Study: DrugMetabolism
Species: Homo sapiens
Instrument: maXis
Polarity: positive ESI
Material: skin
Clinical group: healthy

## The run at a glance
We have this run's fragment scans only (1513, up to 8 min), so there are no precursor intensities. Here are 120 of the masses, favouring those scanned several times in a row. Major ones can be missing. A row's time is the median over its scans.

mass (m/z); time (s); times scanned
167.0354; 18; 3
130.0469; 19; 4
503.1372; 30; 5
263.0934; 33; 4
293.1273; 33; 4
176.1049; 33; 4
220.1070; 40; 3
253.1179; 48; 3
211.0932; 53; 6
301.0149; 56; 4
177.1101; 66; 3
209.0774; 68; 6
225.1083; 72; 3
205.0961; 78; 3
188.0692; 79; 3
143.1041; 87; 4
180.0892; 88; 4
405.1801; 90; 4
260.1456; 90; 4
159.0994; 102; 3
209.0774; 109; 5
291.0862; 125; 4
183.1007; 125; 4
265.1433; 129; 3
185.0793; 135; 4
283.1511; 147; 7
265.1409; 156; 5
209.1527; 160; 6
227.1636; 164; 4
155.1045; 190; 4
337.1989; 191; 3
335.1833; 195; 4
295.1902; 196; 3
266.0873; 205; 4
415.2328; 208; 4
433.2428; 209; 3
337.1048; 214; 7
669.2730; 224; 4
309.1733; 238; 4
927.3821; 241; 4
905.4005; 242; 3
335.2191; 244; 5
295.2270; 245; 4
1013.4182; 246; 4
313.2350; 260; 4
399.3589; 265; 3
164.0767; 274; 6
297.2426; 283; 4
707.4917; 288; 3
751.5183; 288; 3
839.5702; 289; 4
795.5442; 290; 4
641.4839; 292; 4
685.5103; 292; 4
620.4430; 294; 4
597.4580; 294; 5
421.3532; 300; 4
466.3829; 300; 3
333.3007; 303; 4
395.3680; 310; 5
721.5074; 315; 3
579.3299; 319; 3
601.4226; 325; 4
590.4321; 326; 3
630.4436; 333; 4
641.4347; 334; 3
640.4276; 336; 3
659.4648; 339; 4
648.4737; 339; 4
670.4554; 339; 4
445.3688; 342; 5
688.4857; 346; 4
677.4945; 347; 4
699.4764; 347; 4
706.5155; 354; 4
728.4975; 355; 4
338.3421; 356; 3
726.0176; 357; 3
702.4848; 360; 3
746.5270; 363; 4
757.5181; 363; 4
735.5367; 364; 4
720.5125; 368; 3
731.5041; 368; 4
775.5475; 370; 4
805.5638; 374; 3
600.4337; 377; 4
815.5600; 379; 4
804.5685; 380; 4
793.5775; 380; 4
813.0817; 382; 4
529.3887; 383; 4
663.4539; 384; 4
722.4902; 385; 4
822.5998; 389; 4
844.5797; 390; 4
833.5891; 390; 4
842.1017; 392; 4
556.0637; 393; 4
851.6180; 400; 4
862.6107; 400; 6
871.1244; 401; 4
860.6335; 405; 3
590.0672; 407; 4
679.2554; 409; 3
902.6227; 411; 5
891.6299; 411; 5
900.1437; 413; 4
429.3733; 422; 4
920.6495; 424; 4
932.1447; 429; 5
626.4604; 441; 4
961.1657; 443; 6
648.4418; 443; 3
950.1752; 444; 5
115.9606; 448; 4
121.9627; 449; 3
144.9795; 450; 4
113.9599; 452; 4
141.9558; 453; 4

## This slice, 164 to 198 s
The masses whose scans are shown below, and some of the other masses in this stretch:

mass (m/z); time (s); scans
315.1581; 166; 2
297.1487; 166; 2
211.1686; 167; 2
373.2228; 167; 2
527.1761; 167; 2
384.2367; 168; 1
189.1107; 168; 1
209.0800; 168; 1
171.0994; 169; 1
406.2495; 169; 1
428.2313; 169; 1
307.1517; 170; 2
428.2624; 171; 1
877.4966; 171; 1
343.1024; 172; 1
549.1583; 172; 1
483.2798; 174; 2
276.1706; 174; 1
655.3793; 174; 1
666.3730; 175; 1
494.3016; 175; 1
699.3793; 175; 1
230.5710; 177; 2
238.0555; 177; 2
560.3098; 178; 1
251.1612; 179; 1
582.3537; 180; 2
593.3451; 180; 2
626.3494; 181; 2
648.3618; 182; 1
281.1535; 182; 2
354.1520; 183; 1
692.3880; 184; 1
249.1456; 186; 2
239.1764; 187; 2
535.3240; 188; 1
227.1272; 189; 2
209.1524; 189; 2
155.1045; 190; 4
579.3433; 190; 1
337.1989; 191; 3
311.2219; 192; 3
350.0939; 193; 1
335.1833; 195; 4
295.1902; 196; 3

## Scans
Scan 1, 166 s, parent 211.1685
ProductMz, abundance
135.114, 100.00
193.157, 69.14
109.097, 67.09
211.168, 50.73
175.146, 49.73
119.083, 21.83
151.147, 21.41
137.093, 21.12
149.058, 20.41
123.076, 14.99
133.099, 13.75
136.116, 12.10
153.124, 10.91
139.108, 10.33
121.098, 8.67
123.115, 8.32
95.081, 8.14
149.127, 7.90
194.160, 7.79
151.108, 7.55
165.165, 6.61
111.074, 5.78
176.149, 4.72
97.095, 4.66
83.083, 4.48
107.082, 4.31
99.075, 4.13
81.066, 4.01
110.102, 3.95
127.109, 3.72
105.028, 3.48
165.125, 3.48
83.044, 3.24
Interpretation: Precursor loses H2O to 193.157, 2 H2O to 175.146, C2H4O2 to 151.147. Composition C13H23O2+; not identified further. This scan alone may not settle the call. Some main peaks are unassigned, so the spectrum may be mixed.

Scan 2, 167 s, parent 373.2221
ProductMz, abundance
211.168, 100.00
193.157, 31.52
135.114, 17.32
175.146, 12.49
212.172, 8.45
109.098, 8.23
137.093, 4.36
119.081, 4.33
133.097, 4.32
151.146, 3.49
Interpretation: Precursor loses C6H10O5 to 211.168, C6H12O6 to 193.157. C19H33O7+; most likely C19H32O7 as [M+H]+. No structure assigned. This scan alone may not settle the call.

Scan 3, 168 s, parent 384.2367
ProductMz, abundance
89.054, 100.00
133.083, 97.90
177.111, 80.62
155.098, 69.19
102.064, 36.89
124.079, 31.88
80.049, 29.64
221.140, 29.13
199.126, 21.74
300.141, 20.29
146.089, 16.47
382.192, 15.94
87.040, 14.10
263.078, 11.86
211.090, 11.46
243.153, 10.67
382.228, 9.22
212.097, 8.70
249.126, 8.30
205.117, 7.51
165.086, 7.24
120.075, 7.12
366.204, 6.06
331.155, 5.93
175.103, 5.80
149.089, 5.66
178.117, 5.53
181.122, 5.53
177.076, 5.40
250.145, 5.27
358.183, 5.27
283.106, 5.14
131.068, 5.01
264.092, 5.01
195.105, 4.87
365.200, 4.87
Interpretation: Composition C18H35NNaO6+; not identified further. This ion alone may not settle the call. Some main peaks are unassigned, so the spectrum may be mixed.

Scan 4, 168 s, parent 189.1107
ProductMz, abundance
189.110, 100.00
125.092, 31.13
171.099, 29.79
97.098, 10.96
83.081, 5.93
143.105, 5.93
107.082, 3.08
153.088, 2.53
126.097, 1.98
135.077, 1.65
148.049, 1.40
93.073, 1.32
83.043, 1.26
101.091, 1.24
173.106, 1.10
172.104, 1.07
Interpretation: Neutral losses: H2O (water) to 171.099, CH2O2 (formic acid (or H2O + CO)) to 143.105. Azelaic acid, C9H16O4, [M+H]+, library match (level 2). SMILES O=C(O)CCCCCCCC(=O)O In shorthand, FA 9:1;O2. (Fatty Acyls)

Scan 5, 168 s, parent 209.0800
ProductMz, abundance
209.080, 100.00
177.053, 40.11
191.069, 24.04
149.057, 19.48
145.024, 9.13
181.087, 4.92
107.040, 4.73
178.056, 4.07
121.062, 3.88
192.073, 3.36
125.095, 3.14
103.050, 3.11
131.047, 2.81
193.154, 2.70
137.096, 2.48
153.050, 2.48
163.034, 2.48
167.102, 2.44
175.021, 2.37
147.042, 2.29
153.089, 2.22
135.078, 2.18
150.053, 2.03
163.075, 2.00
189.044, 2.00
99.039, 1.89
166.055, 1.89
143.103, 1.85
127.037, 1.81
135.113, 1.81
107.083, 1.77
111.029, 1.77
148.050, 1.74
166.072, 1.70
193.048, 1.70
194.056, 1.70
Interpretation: Precursor loses H2O to 191.069, CH4O to 177.053, C2H4O2 to 149.057. Composition C11H13O4+; not identified further. This scan alone may not settle the call.
Candidates for C11H12O4 [M+H]+, with the chance of each: 24% Sinapaldehyde, COc1cc(C=CC=O)cc(OC)c1O; 3% COC(=O)C1=CC2OC1(C)C1(CC1)C2=O; 73% other

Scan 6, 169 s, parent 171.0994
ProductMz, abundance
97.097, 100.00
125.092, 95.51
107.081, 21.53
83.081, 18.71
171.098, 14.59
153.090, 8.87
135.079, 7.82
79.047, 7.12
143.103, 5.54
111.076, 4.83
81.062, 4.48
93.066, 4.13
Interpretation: Comes out with scan 4, and the two masses fit one molecule, C9H16O4, as [M+H]+ there and [M+H-H2O]+ here. So this ion is probably C9H15O3+.

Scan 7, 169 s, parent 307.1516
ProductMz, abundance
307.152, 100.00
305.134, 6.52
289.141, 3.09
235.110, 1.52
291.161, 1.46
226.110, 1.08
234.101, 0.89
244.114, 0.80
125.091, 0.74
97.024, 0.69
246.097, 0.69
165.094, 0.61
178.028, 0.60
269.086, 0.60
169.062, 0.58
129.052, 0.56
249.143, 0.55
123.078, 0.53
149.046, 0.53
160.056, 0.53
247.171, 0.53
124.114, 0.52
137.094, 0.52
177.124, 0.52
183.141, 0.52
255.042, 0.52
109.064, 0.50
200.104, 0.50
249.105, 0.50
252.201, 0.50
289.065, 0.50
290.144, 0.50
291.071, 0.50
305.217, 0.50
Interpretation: Precursor loses H2O to 289.141. Tentative composition C15H24NaO5+. This scan alone may not settle the call.

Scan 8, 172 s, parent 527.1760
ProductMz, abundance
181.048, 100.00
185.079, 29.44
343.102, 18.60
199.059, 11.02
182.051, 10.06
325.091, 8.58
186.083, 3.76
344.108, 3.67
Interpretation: Peaks explained: 185.079 C9H13O4+, 181.048 C9H9O4+. [M+H]+ of C24H30O13; a weak lead is COc1cc(C(=O)OCC2OC(Oc3cc(OC)c(OC)c(OC)c3)C(O)C(O)C2O)cc(OC)c1O or something close to it. Likely class: Tannins.
Candidates for C24H30O13 [M+H]+, with the chance of each: 12% COc1cc(C(=O)OCC2OC(Oc3cc(OC)c(OC)c(OC)c3)C(O)C(O)C2O)cc(OC)c1O; 4% COc1cc(OC)c(OC2OC(COC(=O)c3cc(OC)c(O)c(OC)c3)C(O)C(O)C2O)c(OC)c1 (in silico); 84% other

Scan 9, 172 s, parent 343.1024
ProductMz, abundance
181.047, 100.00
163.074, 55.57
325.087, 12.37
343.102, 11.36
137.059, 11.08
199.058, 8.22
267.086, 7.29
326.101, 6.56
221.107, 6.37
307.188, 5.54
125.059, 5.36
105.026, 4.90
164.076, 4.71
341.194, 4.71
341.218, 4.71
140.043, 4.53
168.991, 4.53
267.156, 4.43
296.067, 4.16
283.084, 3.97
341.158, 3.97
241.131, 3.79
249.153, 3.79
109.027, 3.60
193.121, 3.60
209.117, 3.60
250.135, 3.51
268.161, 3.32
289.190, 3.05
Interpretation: Precursor loses C6H10O5 to 181.047. Fragment formulas: 181.047 C9H9O4+, 163.074 C10H11O2+. Tentative composition C15H19O9+.

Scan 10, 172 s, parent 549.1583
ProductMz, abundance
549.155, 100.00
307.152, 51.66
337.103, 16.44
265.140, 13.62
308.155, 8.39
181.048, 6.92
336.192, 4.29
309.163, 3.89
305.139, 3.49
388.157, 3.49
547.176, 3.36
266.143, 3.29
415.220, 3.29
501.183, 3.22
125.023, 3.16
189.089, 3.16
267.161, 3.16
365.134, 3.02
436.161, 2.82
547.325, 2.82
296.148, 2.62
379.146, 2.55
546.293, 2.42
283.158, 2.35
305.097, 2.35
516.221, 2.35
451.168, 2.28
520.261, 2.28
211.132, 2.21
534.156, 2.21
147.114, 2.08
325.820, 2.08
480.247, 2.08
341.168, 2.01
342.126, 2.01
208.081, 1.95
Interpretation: Comes out with scan 8, and together they fit one molecule, C24H30O13, as [M+H]+ there and [M+Na]+ here. The ion is then C24H30NaO13+.

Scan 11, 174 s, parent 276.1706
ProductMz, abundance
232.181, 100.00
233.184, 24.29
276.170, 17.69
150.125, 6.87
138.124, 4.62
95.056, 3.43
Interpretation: Precursor loses CO2 to 232.181. Composition C15H22N3O2+; not identified further. This scan alone may not settle the call.
Candidates for C15H21N3O2 [M+H]+, with the chance of each: 10% CCCCCc1cccn1C(Cc1cnc[nH]1)C(=O)O (in silico); 90% other

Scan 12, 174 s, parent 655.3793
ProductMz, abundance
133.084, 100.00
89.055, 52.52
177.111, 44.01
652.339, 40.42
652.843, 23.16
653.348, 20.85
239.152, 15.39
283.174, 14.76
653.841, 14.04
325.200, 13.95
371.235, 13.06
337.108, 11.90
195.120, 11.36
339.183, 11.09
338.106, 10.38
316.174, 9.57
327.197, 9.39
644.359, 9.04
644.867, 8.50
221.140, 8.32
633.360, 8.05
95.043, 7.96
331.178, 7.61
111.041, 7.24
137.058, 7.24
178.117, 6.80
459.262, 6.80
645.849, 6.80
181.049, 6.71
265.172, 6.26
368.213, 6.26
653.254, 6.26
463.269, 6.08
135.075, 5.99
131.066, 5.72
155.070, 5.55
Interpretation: Tentative composition C40H51N2O6+. The call may need more than this one scan.
Candidates for C20H25NO3 [2M+H]+, with the chance of each: 29% Retrofractamide A, CC(C)CNC(=O)C=CC=CCCC=Cc1ccc2c(c1)OCO2; 4% 9-(1,3-benzodioxol-5-yl)-N-butylnona-2,4,8-trienamide, CCCCNC(=O)C=CC=CCCC=Cc1ccc2c(c1)OCO2; 67% other

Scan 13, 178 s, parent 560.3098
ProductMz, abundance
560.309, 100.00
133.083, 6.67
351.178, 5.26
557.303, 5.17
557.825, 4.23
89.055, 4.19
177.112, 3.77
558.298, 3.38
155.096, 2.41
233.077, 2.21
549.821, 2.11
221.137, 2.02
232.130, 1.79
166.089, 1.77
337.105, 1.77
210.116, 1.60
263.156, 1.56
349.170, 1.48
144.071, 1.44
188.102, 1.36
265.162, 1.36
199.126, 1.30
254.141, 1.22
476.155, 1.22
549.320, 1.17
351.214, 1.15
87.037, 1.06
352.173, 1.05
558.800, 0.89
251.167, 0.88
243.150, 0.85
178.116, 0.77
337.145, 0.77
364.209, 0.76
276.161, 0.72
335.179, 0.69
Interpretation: Tentative composition C27H46NO11+. This scan alone may not settle the call.

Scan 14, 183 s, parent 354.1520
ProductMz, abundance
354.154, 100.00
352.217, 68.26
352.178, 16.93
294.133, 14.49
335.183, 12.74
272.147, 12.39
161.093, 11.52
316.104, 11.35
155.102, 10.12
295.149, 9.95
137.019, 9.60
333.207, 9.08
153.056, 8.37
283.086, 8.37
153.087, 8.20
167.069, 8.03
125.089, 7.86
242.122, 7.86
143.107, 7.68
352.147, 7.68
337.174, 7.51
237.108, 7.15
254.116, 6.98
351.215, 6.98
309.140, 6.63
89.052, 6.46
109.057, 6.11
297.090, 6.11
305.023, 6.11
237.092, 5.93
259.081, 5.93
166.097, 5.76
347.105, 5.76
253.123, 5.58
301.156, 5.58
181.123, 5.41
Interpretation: Small ions: 143.107 C8H15O2+. No confident formula. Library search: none.

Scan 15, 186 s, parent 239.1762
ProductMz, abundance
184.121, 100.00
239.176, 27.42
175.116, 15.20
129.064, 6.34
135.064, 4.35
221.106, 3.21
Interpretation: Tentative formulas, best first: C13H23N2O2+, score 0.26. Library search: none.

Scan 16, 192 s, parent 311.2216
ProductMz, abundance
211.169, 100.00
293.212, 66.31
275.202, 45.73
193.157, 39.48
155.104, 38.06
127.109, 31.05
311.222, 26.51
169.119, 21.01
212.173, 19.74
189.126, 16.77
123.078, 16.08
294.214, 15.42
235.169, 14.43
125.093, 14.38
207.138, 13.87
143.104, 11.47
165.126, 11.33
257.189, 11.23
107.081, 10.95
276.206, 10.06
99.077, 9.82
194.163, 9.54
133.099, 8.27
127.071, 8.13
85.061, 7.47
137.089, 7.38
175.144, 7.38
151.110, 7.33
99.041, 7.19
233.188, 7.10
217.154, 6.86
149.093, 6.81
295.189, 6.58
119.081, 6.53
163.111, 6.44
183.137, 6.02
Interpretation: Assigned ions: 293.212 C18H29O3+, 211.169 C13H23O2+. Composition C18H31O4+; not identified further.

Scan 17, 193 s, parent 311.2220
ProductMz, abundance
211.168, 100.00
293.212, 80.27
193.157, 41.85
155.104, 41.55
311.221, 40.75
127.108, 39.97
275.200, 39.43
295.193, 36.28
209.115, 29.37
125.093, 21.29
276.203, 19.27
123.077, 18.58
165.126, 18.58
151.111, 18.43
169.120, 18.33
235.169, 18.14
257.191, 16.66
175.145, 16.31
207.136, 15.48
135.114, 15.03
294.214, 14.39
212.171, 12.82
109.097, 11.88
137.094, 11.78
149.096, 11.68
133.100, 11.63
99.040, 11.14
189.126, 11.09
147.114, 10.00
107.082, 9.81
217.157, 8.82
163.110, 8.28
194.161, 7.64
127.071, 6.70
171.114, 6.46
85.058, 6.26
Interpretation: Fragment formulas: 293.212 C18H29O3+, 211.168 C13H23O2+, 193.157 C13H21O+, 155.104 C9H15O2+. Composition C18H31O4+; not identified further.

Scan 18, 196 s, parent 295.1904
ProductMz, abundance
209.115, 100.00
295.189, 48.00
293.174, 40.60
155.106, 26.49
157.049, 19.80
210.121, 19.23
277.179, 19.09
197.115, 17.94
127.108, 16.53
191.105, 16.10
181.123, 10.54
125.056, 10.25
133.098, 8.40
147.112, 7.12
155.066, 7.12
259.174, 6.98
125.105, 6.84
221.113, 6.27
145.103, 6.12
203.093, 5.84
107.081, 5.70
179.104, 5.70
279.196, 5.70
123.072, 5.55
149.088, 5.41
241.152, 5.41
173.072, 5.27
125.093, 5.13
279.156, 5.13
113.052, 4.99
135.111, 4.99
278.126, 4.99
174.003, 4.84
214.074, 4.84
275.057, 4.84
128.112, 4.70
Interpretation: Assigned ions: 209.115 C12H17O3+, 155.106 C9H15O2+. Composition C17H27O4+; not identified further.

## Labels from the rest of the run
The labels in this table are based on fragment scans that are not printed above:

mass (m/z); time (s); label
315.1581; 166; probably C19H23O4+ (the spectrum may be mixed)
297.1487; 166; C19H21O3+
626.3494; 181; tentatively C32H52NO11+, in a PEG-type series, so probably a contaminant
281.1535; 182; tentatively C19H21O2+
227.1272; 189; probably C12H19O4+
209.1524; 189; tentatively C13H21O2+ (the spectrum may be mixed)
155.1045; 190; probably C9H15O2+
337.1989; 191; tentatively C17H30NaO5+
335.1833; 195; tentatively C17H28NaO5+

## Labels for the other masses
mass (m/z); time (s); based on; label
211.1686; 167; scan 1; probably C13H23O2+ (the spectrum may be mixed)
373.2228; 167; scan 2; probably C19H32O7 [M+H]+
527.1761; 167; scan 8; tentatively COc1cc(C(=O)OCC2OC(Oc3cc(OC)c(OC)c(OC)c3)C(O)C(O)C2O)cc(OC)c1O or an isomer, C24H30O13 [M+H]+
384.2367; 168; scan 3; probably C18H35NNaO6+ (the spectrum may be mixed)
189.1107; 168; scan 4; putatively Azelaic acid, C9H16O4 [M+H]+
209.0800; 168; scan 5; probably C11H13O4+
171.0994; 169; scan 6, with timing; probably [M+H-H2O]+ of the molecule that gives 189.1107 (putatively Azelaic acid)
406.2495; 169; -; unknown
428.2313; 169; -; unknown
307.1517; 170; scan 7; tentatively C15H24NaO5+
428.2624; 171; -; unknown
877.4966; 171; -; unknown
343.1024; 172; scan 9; tentatively C15H19O9+
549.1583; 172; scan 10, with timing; probably [M+Na]+ of the molecule that gives 527.1761 (C24H30O13)
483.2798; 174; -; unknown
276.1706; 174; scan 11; probably C15H22N3O2+
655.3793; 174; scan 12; tentatively C40H51N2O6+
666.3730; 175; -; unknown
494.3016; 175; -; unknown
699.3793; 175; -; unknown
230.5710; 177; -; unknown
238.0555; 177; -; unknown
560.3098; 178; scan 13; tentatively C27H46NO11+, in a PEG-type series, so probably a contaminant
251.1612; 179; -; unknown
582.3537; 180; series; probably an ethoxylated polymer, in a series with steps of C2H4O
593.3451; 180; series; probably an ethoxylated polymer, in a series with steps of C2H4O
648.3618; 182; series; probably an ethoxylated polymer, in a series with steps of C2H4O
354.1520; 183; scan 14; unknown
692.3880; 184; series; probably an ethoxylated polymer, in a series with steps of C2H4O
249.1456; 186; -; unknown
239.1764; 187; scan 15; unknown
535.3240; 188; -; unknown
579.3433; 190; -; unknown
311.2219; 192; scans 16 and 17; C18H31O4+
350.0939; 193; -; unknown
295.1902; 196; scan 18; C17H27O4+

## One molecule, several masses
- At 167 s, 2 masses probably come from one molecule, tentatively COc1cc(C(=O)OCC2OC(Oc3cc(OC)c(OC)c(OC)c3)C(O)C(O)C2O)cc(OC)c1O or an isomer (C24H30O13): 527.1761 [M+H]+ and 549.1583 [M+Na]+.
- At 168 s, 2 masses probably come from one molecule, putatively Azelaic acid (C9H16O4): 189.1107 [M+H]+ and 171.0994 [M+H-H2O]+.